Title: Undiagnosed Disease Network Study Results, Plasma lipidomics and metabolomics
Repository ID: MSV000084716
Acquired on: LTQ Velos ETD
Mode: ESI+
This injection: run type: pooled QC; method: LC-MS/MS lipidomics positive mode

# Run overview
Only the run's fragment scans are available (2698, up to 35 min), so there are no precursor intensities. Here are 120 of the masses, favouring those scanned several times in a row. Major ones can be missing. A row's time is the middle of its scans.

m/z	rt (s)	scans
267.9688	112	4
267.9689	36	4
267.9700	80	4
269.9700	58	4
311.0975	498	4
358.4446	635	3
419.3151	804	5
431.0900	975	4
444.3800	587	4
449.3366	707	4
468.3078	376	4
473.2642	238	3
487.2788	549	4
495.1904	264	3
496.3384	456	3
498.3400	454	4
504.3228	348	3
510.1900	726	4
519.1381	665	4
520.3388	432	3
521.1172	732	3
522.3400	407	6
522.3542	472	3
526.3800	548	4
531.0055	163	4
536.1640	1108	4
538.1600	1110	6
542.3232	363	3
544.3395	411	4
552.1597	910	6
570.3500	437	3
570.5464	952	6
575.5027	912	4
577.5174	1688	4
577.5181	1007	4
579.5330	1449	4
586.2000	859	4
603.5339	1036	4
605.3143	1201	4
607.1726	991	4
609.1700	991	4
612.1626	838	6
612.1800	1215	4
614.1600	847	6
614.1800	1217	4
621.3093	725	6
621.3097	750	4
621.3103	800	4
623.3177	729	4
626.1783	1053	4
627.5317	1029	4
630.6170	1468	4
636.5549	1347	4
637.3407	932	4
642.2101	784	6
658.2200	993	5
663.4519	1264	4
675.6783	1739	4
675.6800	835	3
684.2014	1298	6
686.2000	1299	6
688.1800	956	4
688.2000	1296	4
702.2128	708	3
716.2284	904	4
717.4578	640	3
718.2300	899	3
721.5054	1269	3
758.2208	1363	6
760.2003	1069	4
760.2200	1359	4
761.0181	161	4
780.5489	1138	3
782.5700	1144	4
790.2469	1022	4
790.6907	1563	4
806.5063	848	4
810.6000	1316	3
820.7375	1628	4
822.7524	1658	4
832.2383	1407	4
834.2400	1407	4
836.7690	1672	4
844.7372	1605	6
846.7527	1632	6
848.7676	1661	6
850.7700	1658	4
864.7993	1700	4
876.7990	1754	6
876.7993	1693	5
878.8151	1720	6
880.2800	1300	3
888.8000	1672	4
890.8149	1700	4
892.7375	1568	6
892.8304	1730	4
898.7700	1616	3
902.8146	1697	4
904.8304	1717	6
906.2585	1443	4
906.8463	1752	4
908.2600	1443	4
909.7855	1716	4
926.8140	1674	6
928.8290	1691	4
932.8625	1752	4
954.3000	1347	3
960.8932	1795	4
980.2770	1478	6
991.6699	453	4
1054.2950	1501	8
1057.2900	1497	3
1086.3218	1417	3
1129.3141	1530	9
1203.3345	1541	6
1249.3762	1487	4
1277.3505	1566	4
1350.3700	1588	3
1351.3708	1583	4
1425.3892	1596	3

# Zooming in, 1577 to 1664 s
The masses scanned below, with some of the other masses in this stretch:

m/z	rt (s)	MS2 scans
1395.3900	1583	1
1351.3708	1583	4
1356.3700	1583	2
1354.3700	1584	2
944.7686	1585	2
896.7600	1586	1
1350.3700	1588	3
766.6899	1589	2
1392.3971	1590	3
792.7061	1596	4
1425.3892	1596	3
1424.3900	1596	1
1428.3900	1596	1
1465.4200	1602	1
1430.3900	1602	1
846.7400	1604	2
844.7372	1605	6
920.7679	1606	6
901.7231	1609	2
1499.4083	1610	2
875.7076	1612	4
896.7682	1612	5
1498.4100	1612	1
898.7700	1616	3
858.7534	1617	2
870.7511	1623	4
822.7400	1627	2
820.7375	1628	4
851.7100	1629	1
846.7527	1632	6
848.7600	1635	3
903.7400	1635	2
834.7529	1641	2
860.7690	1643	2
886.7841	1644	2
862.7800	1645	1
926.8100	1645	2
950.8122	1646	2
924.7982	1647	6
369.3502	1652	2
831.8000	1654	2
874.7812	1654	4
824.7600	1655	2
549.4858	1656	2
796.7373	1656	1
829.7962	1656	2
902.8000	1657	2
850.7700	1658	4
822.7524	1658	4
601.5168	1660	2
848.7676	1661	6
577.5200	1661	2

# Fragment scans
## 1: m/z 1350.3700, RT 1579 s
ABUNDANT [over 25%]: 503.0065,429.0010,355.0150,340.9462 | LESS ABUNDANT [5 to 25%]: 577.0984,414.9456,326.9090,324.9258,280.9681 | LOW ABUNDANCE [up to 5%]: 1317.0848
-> Likely siloxane background ion. This scan alone may not settle the call. (p = 0.93)

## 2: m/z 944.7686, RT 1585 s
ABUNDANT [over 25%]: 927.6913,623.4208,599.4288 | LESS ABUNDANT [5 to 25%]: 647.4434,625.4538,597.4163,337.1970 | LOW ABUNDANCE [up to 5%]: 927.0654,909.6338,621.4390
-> Best ion formula, uncertain: C61H102NO6+.

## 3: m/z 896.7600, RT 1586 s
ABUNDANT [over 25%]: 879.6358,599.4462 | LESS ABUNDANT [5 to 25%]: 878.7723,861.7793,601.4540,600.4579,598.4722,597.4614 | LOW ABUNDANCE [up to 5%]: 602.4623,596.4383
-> Best ion formula, uncertain: C57H100NO6+. The selected precursor is its M+2 isotope peak.

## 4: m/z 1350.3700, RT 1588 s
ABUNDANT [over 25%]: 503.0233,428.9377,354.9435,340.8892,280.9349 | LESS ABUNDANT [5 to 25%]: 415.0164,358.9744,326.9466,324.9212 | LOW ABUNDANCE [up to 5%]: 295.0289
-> Likely siloxane background ion. This scan alone may not settle the call. (p = 0.93)

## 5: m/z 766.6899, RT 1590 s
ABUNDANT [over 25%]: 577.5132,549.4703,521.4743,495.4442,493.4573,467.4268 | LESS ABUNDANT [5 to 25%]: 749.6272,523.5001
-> Best ion formula, uncertain: C47H92NO6+.

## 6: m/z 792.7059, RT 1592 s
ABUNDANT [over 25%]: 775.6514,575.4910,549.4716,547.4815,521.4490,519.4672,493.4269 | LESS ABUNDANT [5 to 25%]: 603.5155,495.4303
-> Ion formula C49H94NO6+; adduct and structure open.

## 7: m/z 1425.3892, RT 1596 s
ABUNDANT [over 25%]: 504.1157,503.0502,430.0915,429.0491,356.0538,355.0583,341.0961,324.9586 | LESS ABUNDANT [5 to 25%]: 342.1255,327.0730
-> Likely siloxane background ion. This scan alone may not settle the call. (p = 0.93)

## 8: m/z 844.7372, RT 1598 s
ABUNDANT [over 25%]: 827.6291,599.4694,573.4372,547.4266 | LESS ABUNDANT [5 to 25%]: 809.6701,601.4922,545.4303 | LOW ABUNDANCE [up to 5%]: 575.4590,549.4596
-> Best ion formula, uncertain: C53H98NO6+. This scan alone may not settle the call.

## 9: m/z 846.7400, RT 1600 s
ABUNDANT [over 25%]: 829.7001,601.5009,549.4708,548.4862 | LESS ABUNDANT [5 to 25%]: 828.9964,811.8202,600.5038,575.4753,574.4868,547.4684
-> Best ion formula, uncertain: C53H98NO6+. The selected precursor is its M+2 isotope peak.

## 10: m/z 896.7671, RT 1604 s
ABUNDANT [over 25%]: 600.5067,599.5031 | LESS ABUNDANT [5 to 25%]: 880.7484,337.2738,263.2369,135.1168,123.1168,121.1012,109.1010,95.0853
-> triacylglycerol; TG 54:6; C57H98O6; [M+NH4]+.
Assigned peaks:
599.5031 = C39H67O4+
337.2738 = C21H37O3+
263.2369 = C18H31O+
135.1168 = C10H15+
123.1168 = C9H15+
121.1012 = C9H13+
109.1010 = C8H13+
95.0853 = C7H11+

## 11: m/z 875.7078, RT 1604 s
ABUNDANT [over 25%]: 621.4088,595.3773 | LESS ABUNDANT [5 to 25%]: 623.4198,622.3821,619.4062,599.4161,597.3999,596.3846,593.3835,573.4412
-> Ion formula C55H96NaO6+; adduct and structure open. This scan alone may not settle the call.

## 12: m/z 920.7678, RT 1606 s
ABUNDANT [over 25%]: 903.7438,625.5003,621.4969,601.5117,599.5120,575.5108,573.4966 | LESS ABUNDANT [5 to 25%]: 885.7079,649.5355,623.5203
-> Ion formula C59H102NO6+; adduct and structure open. (p = 0.99).
Assigned peaks:
903.7438 = C59H99O6+ (NH3 lost)
621.4969 = C37H67NO6+•

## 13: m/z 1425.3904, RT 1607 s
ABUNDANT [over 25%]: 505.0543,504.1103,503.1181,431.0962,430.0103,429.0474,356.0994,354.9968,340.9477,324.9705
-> Likely siloxane background ion. This scan alone may not settle the call. (p = 0.93)

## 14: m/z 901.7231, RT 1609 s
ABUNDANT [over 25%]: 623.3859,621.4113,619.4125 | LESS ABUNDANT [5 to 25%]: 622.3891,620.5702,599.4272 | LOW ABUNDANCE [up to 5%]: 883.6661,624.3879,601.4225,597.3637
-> Elutes with scan 10, and together they fit one molecule, C57H98O6, as [M+NH4]+ there and [M+Na]+ here. So this ion is probably C57H98NaO6+.
Assigned peaks:
621.4113 = C37H58NaO6+
601.4225 = C38H58NaO4+
599.4272 = C35H60NaO6+

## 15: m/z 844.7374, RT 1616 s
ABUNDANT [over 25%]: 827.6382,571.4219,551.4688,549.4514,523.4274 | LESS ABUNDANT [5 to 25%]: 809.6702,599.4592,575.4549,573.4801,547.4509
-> Best ion formula, uncertain: C53H98NO6+. Much of the strong signal is not assigned to this ion.

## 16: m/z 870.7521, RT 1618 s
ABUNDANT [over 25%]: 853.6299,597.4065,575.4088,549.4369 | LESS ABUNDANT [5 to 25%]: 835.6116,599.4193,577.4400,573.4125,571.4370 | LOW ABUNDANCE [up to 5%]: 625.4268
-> Best ion formula, uncertain: C55H100NO6+. Much of the strong signal is not assigned to this ion.

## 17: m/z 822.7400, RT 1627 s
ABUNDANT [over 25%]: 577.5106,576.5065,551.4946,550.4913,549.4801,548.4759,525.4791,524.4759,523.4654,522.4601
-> Best ion formula, uncertain: C51H98NO6+. The selected precursor is its M+2 isotope peak.

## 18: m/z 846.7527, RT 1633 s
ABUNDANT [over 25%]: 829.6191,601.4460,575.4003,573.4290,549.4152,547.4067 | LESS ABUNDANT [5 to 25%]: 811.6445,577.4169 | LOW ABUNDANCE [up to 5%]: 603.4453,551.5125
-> Ion formula C53H100NO6+; adduct and structure open. This scan alone may not settle the call. Much of the strong signal is not assigned to this ion.

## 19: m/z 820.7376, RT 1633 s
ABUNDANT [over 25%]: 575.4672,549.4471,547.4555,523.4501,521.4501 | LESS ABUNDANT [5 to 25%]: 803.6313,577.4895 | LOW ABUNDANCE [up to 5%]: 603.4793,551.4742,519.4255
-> Ion formula C51H98NO6+; adduct and structure open. This scan alone may not settle the call. Much of the strong signal is not assigned to this ion.

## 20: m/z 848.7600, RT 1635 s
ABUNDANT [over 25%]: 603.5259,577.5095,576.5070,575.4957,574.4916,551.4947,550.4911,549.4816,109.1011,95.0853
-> Ion formula C53H100NO6+; adduct and structure open. The selected precursor is its M+2 isotope peak.

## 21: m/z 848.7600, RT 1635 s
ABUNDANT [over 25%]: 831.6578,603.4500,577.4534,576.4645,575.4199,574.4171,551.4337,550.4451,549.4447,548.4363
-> Best ion formula, uncertain: C53H100NO6+. The selected precursor is its M+2 isotope peak.

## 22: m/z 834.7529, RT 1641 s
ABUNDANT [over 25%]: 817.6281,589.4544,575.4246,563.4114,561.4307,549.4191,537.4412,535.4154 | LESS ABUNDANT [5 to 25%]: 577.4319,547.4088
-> Best ion formula, uncertain: C52H100NO6+. Much of the strong signal is not assigned to this ion.

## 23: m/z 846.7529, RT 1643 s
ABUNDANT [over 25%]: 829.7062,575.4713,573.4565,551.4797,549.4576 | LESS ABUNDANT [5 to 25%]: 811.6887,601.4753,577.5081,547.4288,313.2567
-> Best ion formula, uncertain: C53H100NO6+. Much of the strong signal is not assigned to this ion.

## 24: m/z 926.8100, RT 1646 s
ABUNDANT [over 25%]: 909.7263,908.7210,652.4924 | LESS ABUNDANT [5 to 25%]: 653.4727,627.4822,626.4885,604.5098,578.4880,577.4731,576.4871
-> Best ion formula, uncertain: C59H106NO6+. The selected precursor is its M+2 isotope peak.

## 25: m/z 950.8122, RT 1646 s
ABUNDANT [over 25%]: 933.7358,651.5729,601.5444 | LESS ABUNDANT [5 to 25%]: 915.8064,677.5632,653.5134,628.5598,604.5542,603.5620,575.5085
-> Ion formula C61H108NO6+; adduct and structure open. This scan alone may not settle the call.

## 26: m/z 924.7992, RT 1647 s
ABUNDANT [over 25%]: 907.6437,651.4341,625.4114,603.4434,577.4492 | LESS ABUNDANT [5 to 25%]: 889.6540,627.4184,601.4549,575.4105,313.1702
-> Ion formula C59H106NO6+; adduct and structure open. This scan alone may not settle the call. Much of the strong signal is not assigned to this ion.

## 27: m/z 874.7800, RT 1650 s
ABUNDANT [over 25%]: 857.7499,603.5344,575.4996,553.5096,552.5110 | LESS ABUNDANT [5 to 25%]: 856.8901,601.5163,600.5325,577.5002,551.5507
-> [M+NH4]+ of TG 52:3, C55H100O6 (rule-based lipid annotation).
Assigned peaks:
603.5344 = C39H71O4+
601.5163 = C39H69O4+

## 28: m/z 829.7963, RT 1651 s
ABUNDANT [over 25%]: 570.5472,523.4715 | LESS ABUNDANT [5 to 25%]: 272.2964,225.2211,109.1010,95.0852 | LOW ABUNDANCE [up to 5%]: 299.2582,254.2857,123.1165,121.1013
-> Low-mass fragments fit 109.1010 C8H13+, 95.0852 C7H11+. No formula scored well. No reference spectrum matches.

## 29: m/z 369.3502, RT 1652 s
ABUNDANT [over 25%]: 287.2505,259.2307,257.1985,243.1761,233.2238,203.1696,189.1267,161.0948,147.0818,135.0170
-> Ion formula C27H45+; adduct and structure open. This scan alone may not settle the call. Much of the strong signal is not assigned to this ion.

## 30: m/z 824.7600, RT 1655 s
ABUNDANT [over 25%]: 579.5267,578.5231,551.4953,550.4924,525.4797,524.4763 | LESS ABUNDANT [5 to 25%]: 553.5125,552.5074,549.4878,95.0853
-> Best ion formula, uncertain: C51H100NO6+. The selected precursor is its M+2 isotope peak.

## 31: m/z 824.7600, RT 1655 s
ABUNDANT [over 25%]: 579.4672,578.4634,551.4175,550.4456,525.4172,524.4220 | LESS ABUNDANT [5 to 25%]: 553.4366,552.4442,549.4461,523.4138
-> Best ion formula, uncertain: C51H100NO6+. The selected precursor is its M+2 isotope peak.

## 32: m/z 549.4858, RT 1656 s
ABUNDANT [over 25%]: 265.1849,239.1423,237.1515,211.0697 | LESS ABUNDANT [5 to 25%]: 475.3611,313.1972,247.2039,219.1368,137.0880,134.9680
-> Ion formula C35H65O4+; adduct and structure open. This scan alone may not settle the call. Much of the strong signal is not assigned to this ion.

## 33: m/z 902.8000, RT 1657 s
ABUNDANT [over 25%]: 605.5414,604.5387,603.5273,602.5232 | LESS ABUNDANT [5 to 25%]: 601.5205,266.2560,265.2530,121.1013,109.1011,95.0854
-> Low-mass fragments fit 121.1013 C9H13+, 109.1011 C8H13+, 95.0854 C7H11+. No formula scored well. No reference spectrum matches.

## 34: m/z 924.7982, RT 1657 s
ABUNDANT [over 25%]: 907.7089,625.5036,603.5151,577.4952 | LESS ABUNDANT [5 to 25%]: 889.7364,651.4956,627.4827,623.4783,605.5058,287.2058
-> Ion formula C59H106NO6+; adduct and structure open. This scan alone may not settle the call. Much of the strong signal is not assigned to this ion.

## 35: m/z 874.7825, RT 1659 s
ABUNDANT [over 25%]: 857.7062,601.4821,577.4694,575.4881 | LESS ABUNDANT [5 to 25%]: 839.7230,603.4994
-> Ion formula C55H104NO6+; adduct and structure open. This scan alone may not settle the call. (p = 0.91).
Assigned peaks:
603.4994 = C38H67O5+
577.4694 = C35H63NO5+•
575.4881 = C36H65NO4+•

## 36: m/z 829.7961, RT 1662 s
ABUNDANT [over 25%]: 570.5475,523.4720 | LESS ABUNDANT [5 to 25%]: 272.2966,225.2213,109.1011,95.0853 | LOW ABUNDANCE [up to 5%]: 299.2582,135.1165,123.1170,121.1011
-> Low-mass fragments fit 109.1011 C8H13+, 95.0853 C7H11+. No formula scored well. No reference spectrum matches.

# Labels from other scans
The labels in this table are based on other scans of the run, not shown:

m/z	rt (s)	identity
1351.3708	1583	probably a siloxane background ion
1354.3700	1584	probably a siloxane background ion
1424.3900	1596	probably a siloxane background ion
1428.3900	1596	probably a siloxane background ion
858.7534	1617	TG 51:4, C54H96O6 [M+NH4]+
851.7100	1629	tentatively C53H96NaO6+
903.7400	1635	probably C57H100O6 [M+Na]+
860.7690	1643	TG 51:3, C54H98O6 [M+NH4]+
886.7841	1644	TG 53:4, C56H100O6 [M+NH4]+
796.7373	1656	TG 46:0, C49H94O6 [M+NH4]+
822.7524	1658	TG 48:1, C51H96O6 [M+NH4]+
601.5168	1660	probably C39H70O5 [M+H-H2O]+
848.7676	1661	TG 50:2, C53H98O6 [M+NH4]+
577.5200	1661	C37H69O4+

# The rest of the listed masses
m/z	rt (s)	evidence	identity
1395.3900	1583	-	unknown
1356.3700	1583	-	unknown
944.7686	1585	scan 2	tentatively C61H102NO6+
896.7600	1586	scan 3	perhaps an isotope peak of C57H100NO6+
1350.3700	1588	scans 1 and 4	probably a siloxane background ion
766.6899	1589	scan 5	tentatively C47H92NO6+
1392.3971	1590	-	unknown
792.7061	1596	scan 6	probably C49H94NO6+
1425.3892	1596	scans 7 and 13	probably a siloxane background ion
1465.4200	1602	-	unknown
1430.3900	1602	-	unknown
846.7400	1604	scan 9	perhaps an isotope peak of C53H98NO6+
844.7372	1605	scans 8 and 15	tentatively C53H98NO6+
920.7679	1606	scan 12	C59H102NO6+
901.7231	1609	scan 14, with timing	probably [M+Na]+ of the molecule that gives 896.7682 (TG 54:6)
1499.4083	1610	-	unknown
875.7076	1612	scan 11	probably C55H96NaO6+
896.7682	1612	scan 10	TG 54:6, C57H98O6 [M+NH4]+
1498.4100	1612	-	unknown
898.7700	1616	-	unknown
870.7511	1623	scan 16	tentatively C55H100NO6+ (the spectrum may be mixed)
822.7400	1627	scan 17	perhaps an isotope peak of C51H98NO6+
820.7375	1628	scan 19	probably C51H98NO6+ (the spectrum may be mixed)
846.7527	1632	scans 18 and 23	probably C53H100NO6+ (the spectrum may be mixed)
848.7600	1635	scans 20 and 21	perhaps an isotope peak of C53H100NO6+
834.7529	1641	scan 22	tentatively C52H100NO6+ (the spectrum may be mixed)
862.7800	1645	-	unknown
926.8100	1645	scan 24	perhaps an isotope peak of C59H106NO6+
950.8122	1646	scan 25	probably C61H108NO6+
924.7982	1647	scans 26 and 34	probably C59H106NO6+ (the spectrum may be mixed)
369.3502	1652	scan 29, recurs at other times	probably C27H45+ (the spectrum may be mixed) (perhaps background, or a peak's tail)
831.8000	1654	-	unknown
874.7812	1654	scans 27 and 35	TG 52:3, C55H100O6 [M+NH4]+
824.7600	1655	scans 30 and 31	perhaps an isotope peak of C51H100NO6+
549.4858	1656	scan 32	probably C35H65O4+ (the spectrum may be mixed)
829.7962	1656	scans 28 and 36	unknown
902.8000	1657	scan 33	unknown
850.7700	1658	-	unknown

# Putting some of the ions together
- At 1612 s, 2 masses probably come from one molecule, TG 54:6 (C57H98O6): 896.7682 [M+NH4]+ and 901.7231 [M+Na]+.